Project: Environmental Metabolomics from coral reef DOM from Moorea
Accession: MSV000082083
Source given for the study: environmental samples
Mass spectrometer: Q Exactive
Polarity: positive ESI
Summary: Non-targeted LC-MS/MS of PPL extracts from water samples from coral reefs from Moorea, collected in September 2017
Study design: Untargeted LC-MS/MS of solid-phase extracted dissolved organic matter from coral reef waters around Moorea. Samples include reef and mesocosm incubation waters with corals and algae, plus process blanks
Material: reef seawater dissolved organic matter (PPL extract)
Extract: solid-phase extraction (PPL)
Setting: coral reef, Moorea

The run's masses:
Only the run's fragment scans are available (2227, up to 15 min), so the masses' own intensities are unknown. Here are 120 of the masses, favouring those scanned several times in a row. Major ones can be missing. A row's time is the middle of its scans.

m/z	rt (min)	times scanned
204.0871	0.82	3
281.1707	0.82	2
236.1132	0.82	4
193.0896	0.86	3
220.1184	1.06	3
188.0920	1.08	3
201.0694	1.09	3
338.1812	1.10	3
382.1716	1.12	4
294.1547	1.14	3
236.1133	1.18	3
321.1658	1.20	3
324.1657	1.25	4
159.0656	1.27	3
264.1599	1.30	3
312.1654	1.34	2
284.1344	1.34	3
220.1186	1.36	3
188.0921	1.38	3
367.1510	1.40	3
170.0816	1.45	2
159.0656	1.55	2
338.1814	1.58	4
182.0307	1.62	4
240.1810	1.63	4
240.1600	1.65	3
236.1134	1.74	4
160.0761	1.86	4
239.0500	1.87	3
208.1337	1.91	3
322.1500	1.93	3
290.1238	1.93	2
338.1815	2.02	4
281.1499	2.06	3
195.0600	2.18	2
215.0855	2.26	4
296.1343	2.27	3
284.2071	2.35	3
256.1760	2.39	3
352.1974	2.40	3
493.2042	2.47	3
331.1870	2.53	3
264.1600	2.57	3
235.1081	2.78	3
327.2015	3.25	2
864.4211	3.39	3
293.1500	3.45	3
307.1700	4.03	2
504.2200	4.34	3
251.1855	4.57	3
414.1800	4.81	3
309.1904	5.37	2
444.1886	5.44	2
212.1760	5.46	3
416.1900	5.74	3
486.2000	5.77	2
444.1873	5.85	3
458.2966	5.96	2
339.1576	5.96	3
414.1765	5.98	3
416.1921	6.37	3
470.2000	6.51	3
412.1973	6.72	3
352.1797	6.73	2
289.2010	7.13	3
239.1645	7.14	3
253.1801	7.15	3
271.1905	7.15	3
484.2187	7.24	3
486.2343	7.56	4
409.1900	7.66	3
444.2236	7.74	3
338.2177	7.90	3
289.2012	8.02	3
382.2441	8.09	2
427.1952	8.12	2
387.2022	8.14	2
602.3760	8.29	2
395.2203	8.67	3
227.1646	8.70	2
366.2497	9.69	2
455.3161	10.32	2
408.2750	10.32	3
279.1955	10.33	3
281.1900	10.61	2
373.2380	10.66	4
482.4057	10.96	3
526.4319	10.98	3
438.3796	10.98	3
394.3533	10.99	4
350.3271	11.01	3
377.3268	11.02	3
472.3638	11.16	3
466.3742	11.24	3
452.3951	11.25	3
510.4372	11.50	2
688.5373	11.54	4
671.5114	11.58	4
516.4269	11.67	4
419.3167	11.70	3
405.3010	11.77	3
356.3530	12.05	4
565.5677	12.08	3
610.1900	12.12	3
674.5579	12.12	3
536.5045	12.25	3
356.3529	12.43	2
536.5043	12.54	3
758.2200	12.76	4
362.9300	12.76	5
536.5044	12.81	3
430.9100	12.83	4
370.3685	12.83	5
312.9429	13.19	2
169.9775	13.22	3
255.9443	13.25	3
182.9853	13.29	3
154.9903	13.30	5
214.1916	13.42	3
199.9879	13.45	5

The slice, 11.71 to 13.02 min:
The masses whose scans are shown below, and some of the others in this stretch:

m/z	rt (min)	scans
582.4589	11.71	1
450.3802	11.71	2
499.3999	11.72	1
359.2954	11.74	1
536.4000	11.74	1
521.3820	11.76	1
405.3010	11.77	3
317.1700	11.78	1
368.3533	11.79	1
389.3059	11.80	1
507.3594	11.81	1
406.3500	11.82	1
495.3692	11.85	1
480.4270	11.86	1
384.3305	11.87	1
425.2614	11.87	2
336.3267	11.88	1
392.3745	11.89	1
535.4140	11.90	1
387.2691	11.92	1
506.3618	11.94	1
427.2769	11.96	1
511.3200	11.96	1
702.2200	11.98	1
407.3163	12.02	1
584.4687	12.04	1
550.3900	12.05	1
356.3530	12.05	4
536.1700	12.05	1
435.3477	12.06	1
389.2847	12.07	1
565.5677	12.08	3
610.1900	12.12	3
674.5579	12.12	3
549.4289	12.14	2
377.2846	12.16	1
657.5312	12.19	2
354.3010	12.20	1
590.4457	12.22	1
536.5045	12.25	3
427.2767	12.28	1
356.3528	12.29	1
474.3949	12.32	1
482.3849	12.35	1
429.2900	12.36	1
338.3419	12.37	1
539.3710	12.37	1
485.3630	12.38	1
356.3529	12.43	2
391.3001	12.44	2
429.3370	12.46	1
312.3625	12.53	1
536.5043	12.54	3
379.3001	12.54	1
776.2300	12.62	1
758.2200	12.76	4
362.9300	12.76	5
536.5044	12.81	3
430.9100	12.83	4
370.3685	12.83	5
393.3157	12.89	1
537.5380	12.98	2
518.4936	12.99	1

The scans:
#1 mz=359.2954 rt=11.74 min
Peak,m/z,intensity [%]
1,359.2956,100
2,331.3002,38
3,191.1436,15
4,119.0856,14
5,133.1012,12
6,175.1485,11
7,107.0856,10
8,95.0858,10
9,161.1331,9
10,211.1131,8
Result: The ion is C24H39O2+.
Peak assignments:
95.0858 C7H11+
107.0856 C8H11+
119.0856 C9H11+
133.1012 C10H13+
161.1331 C12H17+
175.1485 C13H19+
191.1436 C13H19O+
331.3002 C23H39O+ (CO lost)
359.2956 precursor

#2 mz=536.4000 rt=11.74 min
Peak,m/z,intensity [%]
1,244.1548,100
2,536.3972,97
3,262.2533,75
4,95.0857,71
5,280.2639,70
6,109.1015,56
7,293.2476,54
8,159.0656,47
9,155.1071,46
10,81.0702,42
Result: Small ions: 159.0656 C7H11O4+, 155.1071 C9H15O2+, 109.1015 C8H13+, 95.0857 C7H11+, 81.0702 C6H9+. Tentative formulas, best first: C28H58NO6S+ 0.15.

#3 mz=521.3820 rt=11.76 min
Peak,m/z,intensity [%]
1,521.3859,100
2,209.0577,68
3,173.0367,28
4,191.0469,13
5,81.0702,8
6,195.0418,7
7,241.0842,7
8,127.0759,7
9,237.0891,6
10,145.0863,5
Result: Small ions: 145.0863 C7H13O3+, 127.0759 C7H11O2+, 81.0702 C6H9+. Tentative formulas, best first: C29H54NaO6+ 0.18.

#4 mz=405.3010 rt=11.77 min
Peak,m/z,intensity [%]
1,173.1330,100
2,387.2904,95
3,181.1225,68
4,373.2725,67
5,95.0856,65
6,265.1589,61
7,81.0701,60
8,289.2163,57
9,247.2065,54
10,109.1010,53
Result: The ion is C25H41O4+.
Peak assignments:
81.0701 C6H9+
95.0856 C7H11+
109.1010 C8H13+
173.1330 C13H17+
181.1225 C11H17O2+
247.2065 C17H27O+
289.2163 C19H29O2+
387.2904 C25H39O3+ (H2O lost)

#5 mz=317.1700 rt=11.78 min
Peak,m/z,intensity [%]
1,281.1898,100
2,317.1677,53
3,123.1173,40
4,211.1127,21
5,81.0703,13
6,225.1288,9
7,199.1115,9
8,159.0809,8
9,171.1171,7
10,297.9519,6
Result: Small ions: 171.1171 C13H15+, 123.1173 C9H15+, 81.0703 C6H9+.

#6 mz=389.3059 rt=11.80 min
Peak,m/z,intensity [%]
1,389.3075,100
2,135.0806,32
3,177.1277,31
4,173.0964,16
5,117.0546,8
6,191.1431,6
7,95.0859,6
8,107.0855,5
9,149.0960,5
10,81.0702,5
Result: The ion is C25H41O3+.
Peak assignments:
81.0702 C6H9+
95.0859 C7H11+
107.0855 C8H11+
117.0546 C5H9O3+
135.0806 C9H11O+
149.0960 C10H13O+
173.0964 C12H13O+
177.1277 C12H17O+
191.1431 C13H19O+
389.3075 precursor

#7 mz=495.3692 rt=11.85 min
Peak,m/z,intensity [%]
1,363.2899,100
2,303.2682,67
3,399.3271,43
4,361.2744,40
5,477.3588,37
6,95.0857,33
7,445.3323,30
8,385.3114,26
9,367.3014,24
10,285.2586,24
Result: The ion is C29H51O6+.
Peak assignments:
95.0857 C7H11+
285.2586 C21H33+
303.2682 C21H35O+
361.2744 C23H37O3+
363.2899 C23H39O3+
385.3114 C26H41O2+
399.3271 C27H43O2+
445.3323 C28H45O4+
477.3588 C29H49O5+ (H2O lost)

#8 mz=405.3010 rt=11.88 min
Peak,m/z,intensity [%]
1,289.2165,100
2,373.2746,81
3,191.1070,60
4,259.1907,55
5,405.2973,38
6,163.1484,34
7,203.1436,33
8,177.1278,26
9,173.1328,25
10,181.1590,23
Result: The ion is C25H41O4+.
Peak assignments:
163.1484 C12H19+
173.1328 C13H17+
177.1278 C12H17O+
181.1590 C12H21O+
191.1070 C12H15O2+
203.1436 C14H19O+
259.1907 C14H27O4+
289.2165 C19H29O2+
373.2746 C24H37O3+ (CH4O lost)
405.2973 precursor

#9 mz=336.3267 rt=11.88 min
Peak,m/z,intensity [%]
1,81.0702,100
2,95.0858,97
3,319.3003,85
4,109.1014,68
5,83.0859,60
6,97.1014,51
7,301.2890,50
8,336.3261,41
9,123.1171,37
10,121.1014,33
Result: The ion is C22H42NO+.
Peak assignments:
81.0702 C6H9+
83.0859 C6H11+
95.0858 C7H11+
97.1014 C7H13+
109.1014 C8H13+
121.1014 C9H13+
123.1171 C9H15+
301.2890 C22H37+ (H2O + NH3 lost)
319.3003 C22H39O+ (NH3 lost)
336.3261 precursor

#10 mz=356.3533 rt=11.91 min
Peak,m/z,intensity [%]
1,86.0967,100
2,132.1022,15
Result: Ion C22H46NO2+, likely [M+H]+ of C22H45NO2; structure open. Likely class: Carboxylic acids and derivatives.
Peak assignments:
86.0967 C5H12N+
132.1022 C6H14NO2+

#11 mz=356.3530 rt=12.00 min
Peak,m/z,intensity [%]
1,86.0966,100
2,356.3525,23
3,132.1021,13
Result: Ion C22H46NO2+, likely [M+H]+ of C22H45NO2; structure open. Likely class: Carboxylic acids and derivatives.
Peak assignments:
86.0966 C5H12N+
132.1021 C6H14NO2+
356.3525 precursor

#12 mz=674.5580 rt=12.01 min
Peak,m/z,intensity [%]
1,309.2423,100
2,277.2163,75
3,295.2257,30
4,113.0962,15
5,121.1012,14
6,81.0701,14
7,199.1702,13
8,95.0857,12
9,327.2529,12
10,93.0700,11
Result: Ion C38H76NO8+, likely [M+NH4]+ of C38H72O8; structure open.
Peak assignments:
81.0701 C6H9+
93.0700 C7H9+
95.0857 C7H11+
113.0962 C7H13O+
121.1012 C9H13+
199.1702 C12H23O2+
277.2163 C18H29O2+
309.2423 C19H33O3+
327.2529 C19H35O4+

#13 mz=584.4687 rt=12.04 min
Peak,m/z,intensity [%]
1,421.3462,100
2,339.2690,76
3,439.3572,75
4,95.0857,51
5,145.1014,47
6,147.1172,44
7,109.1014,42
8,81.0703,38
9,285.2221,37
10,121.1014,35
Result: Tentative formulas, best first: C37H62NO4+ 0.89. Under C37H62NO4+: fragments: 439.3572 C30H47O2+, 421.3462 C30H45O+, 339.2690 C24H35O+, 285.2221 C20H29O+, 147.1172 C11H15+, 145.1014 C11H13+, 121.1014 C9H13+, 109.1014 C8H13+, 95.0857 C7H11+, 81.0703 C6H9+. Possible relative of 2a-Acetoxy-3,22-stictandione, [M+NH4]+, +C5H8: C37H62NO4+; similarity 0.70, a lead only.

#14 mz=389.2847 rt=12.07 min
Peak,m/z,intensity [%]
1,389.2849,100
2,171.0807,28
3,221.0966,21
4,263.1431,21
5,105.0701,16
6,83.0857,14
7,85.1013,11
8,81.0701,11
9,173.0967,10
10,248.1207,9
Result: Precursor ion composition C28H37O+; no structure assigned.
Peak assignments:
81.0701 C6H9+
83.0857 C6H11+
85.1013 C6H13+
105.0701 C8H9+
171.0807 C12H11O+
173.0967 C12H13O+
221.0966 C16H13O+
248.1207 C18H16O+•
263.1431 C19H19O+
389.2849 precursor

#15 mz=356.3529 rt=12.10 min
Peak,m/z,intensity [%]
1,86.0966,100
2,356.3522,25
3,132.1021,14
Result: Ion C22H46NO2+, likely [M+H]+ of C22H45NO2; structure open.
Peak assignments:
86.0966 C5H12N+
132.1021 C6H14NO2+
356.3522 precursor

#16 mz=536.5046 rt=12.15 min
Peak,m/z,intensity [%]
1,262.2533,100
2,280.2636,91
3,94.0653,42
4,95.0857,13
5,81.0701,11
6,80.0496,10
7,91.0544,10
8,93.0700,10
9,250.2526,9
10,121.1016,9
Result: Ion C34H66NO3+, likely [M+H]+ of C34H65NO3; structure open.
Peak assignments:
80.0496 C5H6N+
81.0701 C6H9+
91.0544 C7H7+
93.0700 C7H9+
94.0653 C6H8N+
95.0857 C7H11+
121.1016 C9H13+
250.2526 C17H32N+
262.2533 C18H32N+
280.2636 C18H34NO+

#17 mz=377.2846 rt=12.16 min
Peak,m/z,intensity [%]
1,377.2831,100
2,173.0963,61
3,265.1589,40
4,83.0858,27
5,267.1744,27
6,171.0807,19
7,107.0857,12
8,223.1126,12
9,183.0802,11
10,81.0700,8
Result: The ion is C27H37O+.
Peak assignments:
81.0700 C6H9+
83.0858 C6H11+
107.0857 C8H11+
171.0807 C12H11O+
173.0963 C12H13O+
183.0802 C13H11O+
223.1126 C16H15O+
265.1589 C19H21O+
267.1744 C19H23O+
377.2831 precursor

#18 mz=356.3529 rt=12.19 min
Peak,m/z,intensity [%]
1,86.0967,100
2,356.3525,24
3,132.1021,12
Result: Ion C22H46NO2+, likely [M+H]+ of C22H45NO2; structure open.
Peak assignments:
86.0967 C5H12N+
132.1021 C6H14NO2+
356.3525 precursor

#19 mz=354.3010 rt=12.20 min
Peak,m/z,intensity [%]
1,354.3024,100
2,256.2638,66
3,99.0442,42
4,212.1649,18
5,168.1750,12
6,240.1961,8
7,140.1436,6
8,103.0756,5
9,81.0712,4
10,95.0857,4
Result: The ion is C21H40NO3+.
Peak assignments:
95.0857 C7H11+
99.0442 C5H7O2+
103.0756 C5H11O2+
140.1436 C9H18N+
168.1750 C11H22N+
212.1649 C12H22NO2+
240.1961 C14H26NO2+
256.2638 C16H34NO+ (C5H6O2 lost)
354.3024 precursor

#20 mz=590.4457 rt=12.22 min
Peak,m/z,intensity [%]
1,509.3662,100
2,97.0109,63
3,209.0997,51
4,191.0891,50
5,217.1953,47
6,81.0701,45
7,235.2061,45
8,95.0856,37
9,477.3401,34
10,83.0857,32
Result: Ion formula probably C32H64NO6S+.
Peak assignments:
81.0701 C6H9+
83.0857 C6H11+
95.0856 C7H11+
97.0109 C5H5S+
191.0891 C12H15S+
209.0997 C12H17OS+
217.1953 C16H25+
235.2061 C16H27O+
477.3401 C29H49O3S+
509.3662 C30H53O4S+

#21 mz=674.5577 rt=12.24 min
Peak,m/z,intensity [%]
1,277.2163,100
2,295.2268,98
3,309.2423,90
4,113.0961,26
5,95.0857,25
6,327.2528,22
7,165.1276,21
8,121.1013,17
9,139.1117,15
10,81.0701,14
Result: The ion is C38H76NO8+.
Peak assignments:
81.0701 C6H9+
95.0857 C7H11+
113.0961 C7H13O+
121.1013 C9H13+
139.1117 C9H15O+
165.1276 C11H17O+
277.2163 C18H29O2+
295.2268 C18H31O3+
309.2423 C19H33O3+
327.2528 C19H35O4+

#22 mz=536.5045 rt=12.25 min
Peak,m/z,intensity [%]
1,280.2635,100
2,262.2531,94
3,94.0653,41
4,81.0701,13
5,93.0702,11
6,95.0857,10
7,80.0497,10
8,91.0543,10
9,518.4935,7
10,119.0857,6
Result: Ion C34H66NO3+, likely [M+H]+ of C34H65NO3; structure open.
Peak assignments:
80.0497 C5H6N+
81.0701 C6H9+
91.0543 C7H7+
93.0702 C7H9+
94.0653 C6H8N+
95.0857 C7H11+
119.0857 C9H11+
262.2531 C18H32N+
280.2635 C18H34NO+
518.4935 C34H64NO2+ (H2O lost)

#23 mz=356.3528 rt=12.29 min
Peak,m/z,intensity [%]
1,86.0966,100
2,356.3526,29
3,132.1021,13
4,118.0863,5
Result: Ion C22H46NO2+, likely [M+H]+ of C22H45NO2; structure open. Likely class: Carboxylic acids and derivatives.
Peak assignments:
86.0966 C5H12N+
118.0863 C5H12NO2+
132.1021 C6H14NO2+
356.3526 precursor

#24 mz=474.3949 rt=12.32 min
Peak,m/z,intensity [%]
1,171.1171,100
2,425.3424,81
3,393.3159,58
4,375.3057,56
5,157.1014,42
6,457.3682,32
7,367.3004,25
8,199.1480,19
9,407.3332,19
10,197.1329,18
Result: The ion is C30H52NO3+.
Peak assignments:
157.1014 C12H13+
171.1171 C13H15+
197.1329 C15H17+
199.1480 C15H19+
375.3057 C28H39+
393.3159 C28H41O+
425.3424 C29H45O2+
457.3682 C30H49O3+ (NH3 lost)

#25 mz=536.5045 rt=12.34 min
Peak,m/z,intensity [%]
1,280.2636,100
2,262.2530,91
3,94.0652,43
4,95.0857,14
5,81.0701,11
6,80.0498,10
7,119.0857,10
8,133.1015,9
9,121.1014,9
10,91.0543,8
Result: Ion C34H66NO3+, likely [M+H]+ of C34H65NO3; structure open.
Peak assignments:
80.0498 C5H6N+
81.0701 C6H9+
91.0543 C7H7+
94.0652 C6H8N+
95.0857 C7H11+
119.0857 C9H11+
121.1014 C9H13+
133.1015 C10H13+
262.2530 C18H32N+
280.2636 C18H34NO+

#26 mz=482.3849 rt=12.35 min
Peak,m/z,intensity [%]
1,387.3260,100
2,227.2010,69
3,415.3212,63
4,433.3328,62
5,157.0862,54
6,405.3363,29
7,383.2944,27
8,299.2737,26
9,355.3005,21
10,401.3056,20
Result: Ion C28H52NO5+, likely [M+NH4]+ of C28H48O5; structure open.
Peak assignments:
157.0862 C8H13O3+
227.2010 C14H27O2+
355.3005 C25H39O+
383.2944 C26H39O2+
387.3260 C26H43O2+
401.3056 C26H41O3+
405.3363 C26H45O3+ (C2H7NO2 lost)
415.3212 C27H43O3+
433.3328 C27H45O4+

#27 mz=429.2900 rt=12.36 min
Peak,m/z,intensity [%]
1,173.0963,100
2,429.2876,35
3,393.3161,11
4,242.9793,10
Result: Tentative formulas, best first: C29H37N2O+ 0.20.

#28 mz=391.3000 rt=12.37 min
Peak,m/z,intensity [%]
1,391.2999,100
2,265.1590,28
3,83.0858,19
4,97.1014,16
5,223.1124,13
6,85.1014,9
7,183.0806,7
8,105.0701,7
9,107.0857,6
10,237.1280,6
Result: Ion formula probably C28H39O+.
Peak assignments:
83.0858 C6H11+
85.1014 C6H13+
97.1014 C7H13+
105.0701 C8H9+
107.0857 C8H11+
183.0806 C13H11O+
223.1124 C16H15O+
237.1280 C17H17O+
265.1590 C19H21O+
391.2999 precursor

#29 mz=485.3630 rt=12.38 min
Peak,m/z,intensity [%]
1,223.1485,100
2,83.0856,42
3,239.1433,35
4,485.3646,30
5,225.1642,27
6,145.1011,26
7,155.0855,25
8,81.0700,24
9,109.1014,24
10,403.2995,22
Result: The ion is C31H49O4+.
Peak assignments:
81.0700 C6H9+
83.0856 C6H11+
109.1014 C8H13+
145.1011 C11H13+
155.0855 C12H11+
223.1485 C17H19+
225.1642 C17H21+
239.1433 C17H19O+
403.2995 C29H39O+
485.3646 precursor

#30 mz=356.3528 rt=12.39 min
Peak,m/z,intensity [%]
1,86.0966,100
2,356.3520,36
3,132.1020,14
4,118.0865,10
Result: Ion C22H46NO2+, likely [M+H]+ of C22H45NO2; structure open.
Peak assignments:
86.0966 C5H12N+
118.0865 C5H12NO2+
132.1020 C6H14NO2+
356.3520 precursor

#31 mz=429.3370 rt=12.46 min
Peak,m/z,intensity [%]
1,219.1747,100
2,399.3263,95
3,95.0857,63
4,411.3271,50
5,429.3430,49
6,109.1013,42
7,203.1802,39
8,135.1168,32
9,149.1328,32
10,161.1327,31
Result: The ion is C28H45O3+.
Peak assignments:
95.0857 C7H11+
109.1013 C8H13+
135.1168 C10H15+
149.1328 C11H17+
161.1327 C12H17+
203.1802 C15H23+
219.1747 C15H23O+
399.3263 C27H43O2+ (CH2O lost)
411.3271 C28H43O2+ (H2O lost)

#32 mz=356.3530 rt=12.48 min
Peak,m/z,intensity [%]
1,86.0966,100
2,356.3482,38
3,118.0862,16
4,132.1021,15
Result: Ion C22H46NO2+, likely [M+H]+ of C22H45NO2; structure open. Likely class: Carboxylic acids and derivatives.
Peak assignments:
86.0966 C5H12N+
118.0862 C5H12NO2+
132.1021 C6H14NO2+

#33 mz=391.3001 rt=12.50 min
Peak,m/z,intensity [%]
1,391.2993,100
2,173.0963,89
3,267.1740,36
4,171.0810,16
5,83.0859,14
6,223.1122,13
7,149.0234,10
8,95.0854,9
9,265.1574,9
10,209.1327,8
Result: The ion is C28H39O+.
Peak assignments:
83.0859 C6H11+
95.0854 C7H11+
171.0810 C12H11O+
173.0963 C12H13O+
209.1327 C16H17+
223.1122 C16H15O+
267.1740 C19H23O+
391.2993 precursor

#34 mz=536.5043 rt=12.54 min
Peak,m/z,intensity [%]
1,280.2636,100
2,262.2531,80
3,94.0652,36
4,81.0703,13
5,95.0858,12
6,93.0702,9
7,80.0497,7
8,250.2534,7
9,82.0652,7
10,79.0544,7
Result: Ion C34H66NO3+, likely [M+H]+ of C34H65NO3; structure open.
Peak assignments:
79.0544 C6H7+
80.0497 C5H6N+
81.0703 C6H9+
82.0652 C5H8N+
93.0702 C7H9+
94.0652 C6H8N+
95.0858 C7H11+
250.2534 C17H32N+
262.2531 C18H32N+
280.2636 C18H34NO+

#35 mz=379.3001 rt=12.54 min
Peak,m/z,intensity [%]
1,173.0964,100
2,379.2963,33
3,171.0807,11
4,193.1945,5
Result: The ion is C27H39O+.
Peak assignments:
171.0807 C12H11O+
173.0964 C12H13O+
193.1945 C14H25+
379.2963 precursor

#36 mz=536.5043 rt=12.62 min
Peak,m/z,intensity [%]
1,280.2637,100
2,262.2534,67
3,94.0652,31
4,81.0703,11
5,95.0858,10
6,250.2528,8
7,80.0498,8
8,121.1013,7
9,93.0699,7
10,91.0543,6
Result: Ion C34H66NO3+, likely [M+H]+ of C34H65NO3; structure open.
Peak assignments:
80.0498 C5H6N+
81.0703 C6H9+
91.0543 C7H7+
93.0699 C7H9+
94.0652 C6H8N+
95.0858 C7H11+
121.1013 C9H13+
250.2528 C17H32N+
262.2534 C18H32N+
280.2637 C18H34NO+

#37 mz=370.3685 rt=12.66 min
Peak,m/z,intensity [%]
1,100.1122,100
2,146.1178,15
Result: Ion C23H48NO2+, likely [M+H]+ of C23H47NO2; structure open.
Peak assignments:
100.1122 C6H14N+
146.1178 C7H16NO2+

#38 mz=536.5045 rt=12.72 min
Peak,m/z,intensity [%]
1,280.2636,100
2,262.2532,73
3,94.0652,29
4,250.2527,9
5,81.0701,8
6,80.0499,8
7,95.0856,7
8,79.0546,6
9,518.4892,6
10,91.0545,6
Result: Ion C34H66NO3+, likely [M+H]+ of C34H65NO3; structure open.
Peak assignments:
79.0546 C6H7+
80.0499 C5H6N+
81.0701 C6H9+
91.0545 C7H7+
94.0652 C6H8N+
95.0856 C7H11+
250.2527 C17H32N+
262.2532 C18H32N+
280.2636 C18H34NO+

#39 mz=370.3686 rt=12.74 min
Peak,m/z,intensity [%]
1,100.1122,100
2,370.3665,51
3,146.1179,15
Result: Ion C23H48NO2+, likely [M+H]+ of C23H47NO2; structure open.
Peak assignments:
100.1122 C6H14N+
146.1179 C7H16NO2+
370.3665 precursor

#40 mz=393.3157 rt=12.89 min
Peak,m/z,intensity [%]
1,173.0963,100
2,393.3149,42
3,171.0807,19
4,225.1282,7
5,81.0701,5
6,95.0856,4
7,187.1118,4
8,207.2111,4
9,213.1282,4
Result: Ion C28H41O+, likely [M+H]+ of C28H40O; structure open.
Peak assignments:
81.0701 C6H9+
95.0856 C7H11+
171.0807 C12H11O+
173.0963 C12H13O+
187.1118 C13H15O+
207.2111 C15H27+
213.1282 C15H17O+
225.1282 C16H17O+
393.3149 precursor

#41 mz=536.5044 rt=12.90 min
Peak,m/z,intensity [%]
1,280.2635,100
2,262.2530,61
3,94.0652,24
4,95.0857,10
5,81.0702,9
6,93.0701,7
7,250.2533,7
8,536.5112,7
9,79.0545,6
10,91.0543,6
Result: Ion C34H66NO3+, likely [M+H]+ of C34H65NO3; structure open.
Peak assignments:
79.0545 C6H7+
81.0702 C6H9+
91.0543 C7H7+
93.0701 C7H9+
94.0652 C6H8N+
95.0857 C7H11+
250.2533 C17H32N+
262.2530 C18H32N+
280.2635 C18H34NO+

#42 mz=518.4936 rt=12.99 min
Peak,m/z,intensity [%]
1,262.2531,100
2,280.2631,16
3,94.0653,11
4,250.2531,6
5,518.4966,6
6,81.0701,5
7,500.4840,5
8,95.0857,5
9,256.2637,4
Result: Ion C34H64NO2+, likely [M+H-H2O]+ of C34H65NO3; structure open. Likely class: Fatty Acyls.
Peak assignments:
81.0701 C6H9+
94.0653 C6H8N+
95.0857 C7H11+
250.2531 C17H32N+
256.2637 C16H34NO+
262.2531 C18H32N+
280.2631 C18H34NO+
500.4840 C34H62NO+ (H2O lost)
518.4966 precursor

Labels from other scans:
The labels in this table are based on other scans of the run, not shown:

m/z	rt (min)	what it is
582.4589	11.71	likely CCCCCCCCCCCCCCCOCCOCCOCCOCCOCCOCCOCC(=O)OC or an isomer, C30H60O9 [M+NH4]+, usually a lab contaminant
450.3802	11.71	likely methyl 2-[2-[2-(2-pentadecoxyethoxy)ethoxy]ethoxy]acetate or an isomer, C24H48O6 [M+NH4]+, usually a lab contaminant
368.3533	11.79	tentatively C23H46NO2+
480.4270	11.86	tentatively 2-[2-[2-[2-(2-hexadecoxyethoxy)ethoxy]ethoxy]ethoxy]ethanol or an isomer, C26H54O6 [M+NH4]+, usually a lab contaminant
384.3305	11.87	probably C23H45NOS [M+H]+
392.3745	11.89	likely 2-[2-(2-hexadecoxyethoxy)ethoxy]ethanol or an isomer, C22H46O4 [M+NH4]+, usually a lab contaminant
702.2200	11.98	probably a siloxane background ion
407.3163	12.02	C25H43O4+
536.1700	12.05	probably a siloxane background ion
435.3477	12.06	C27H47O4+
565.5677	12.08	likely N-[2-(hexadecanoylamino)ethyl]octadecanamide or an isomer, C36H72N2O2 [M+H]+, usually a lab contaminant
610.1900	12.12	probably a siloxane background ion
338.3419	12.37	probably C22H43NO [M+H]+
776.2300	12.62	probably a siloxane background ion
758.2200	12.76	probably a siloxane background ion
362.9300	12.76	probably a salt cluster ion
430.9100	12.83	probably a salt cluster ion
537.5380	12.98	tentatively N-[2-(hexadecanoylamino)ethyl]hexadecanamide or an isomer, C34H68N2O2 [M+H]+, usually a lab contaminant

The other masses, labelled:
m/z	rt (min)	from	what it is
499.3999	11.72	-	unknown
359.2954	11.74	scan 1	C24H39O2+
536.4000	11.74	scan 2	unknown
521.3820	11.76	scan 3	unknown
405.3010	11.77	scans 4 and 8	C25H41O4+
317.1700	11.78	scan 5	unknown
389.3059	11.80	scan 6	C25H41O3+
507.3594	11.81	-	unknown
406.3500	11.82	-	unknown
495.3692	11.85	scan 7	C29H51O6+
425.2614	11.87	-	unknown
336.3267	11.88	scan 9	C22H42NO+
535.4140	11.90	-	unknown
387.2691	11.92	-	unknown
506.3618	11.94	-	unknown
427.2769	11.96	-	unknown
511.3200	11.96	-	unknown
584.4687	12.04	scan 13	unknown
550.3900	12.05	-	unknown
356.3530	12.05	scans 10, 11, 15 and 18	probably C22H45NO2 [M+H]+
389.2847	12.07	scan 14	C28H37O+
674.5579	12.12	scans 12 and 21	probably C38H72O8 [M+NH4]+
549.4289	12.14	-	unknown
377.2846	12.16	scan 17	C27H37O+
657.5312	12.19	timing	probably [M+H]+ of the molecule that gives 674.5579 (C38H72O8)
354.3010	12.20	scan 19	C21H40NO3+
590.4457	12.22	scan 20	tentatively C32H64NO6S+
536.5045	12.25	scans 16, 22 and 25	probably C34H65NO3 [M+H]+
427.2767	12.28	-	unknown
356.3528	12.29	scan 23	probably C22H45NO2 [M+H]+
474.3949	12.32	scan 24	C30H52NO3+
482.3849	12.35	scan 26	probably C28H48O5 [M+NH4]+
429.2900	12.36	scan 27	unknown
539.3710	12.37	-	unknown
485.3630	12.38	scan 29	C31H49O4+
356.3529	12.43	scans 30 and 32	probably C22H45NO2 [M+H]+
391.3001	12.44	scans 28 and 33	tentatively C28H39O+
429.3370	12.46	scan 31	C28H45O3+
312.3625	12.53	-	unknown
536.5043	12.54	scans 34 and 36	probably C34H65NO3 [M+H]+
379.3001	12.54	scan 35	C27H39O+
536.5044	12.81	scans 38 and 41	probably C34H65NO3 [M+H]+
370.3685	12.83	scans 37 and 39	probably C23H47NO2 [M+H]+
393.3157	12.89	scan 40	probably C28H40O [M+H]+
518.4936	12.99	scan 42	probably C34H65NO3 [M+H-H2O]+

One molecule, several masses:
- At 12.12 min, 2 masses probably come from one molecule, C38H72O8: 674.5579 [M+NH4]+ and 657.5312 [M+H]+.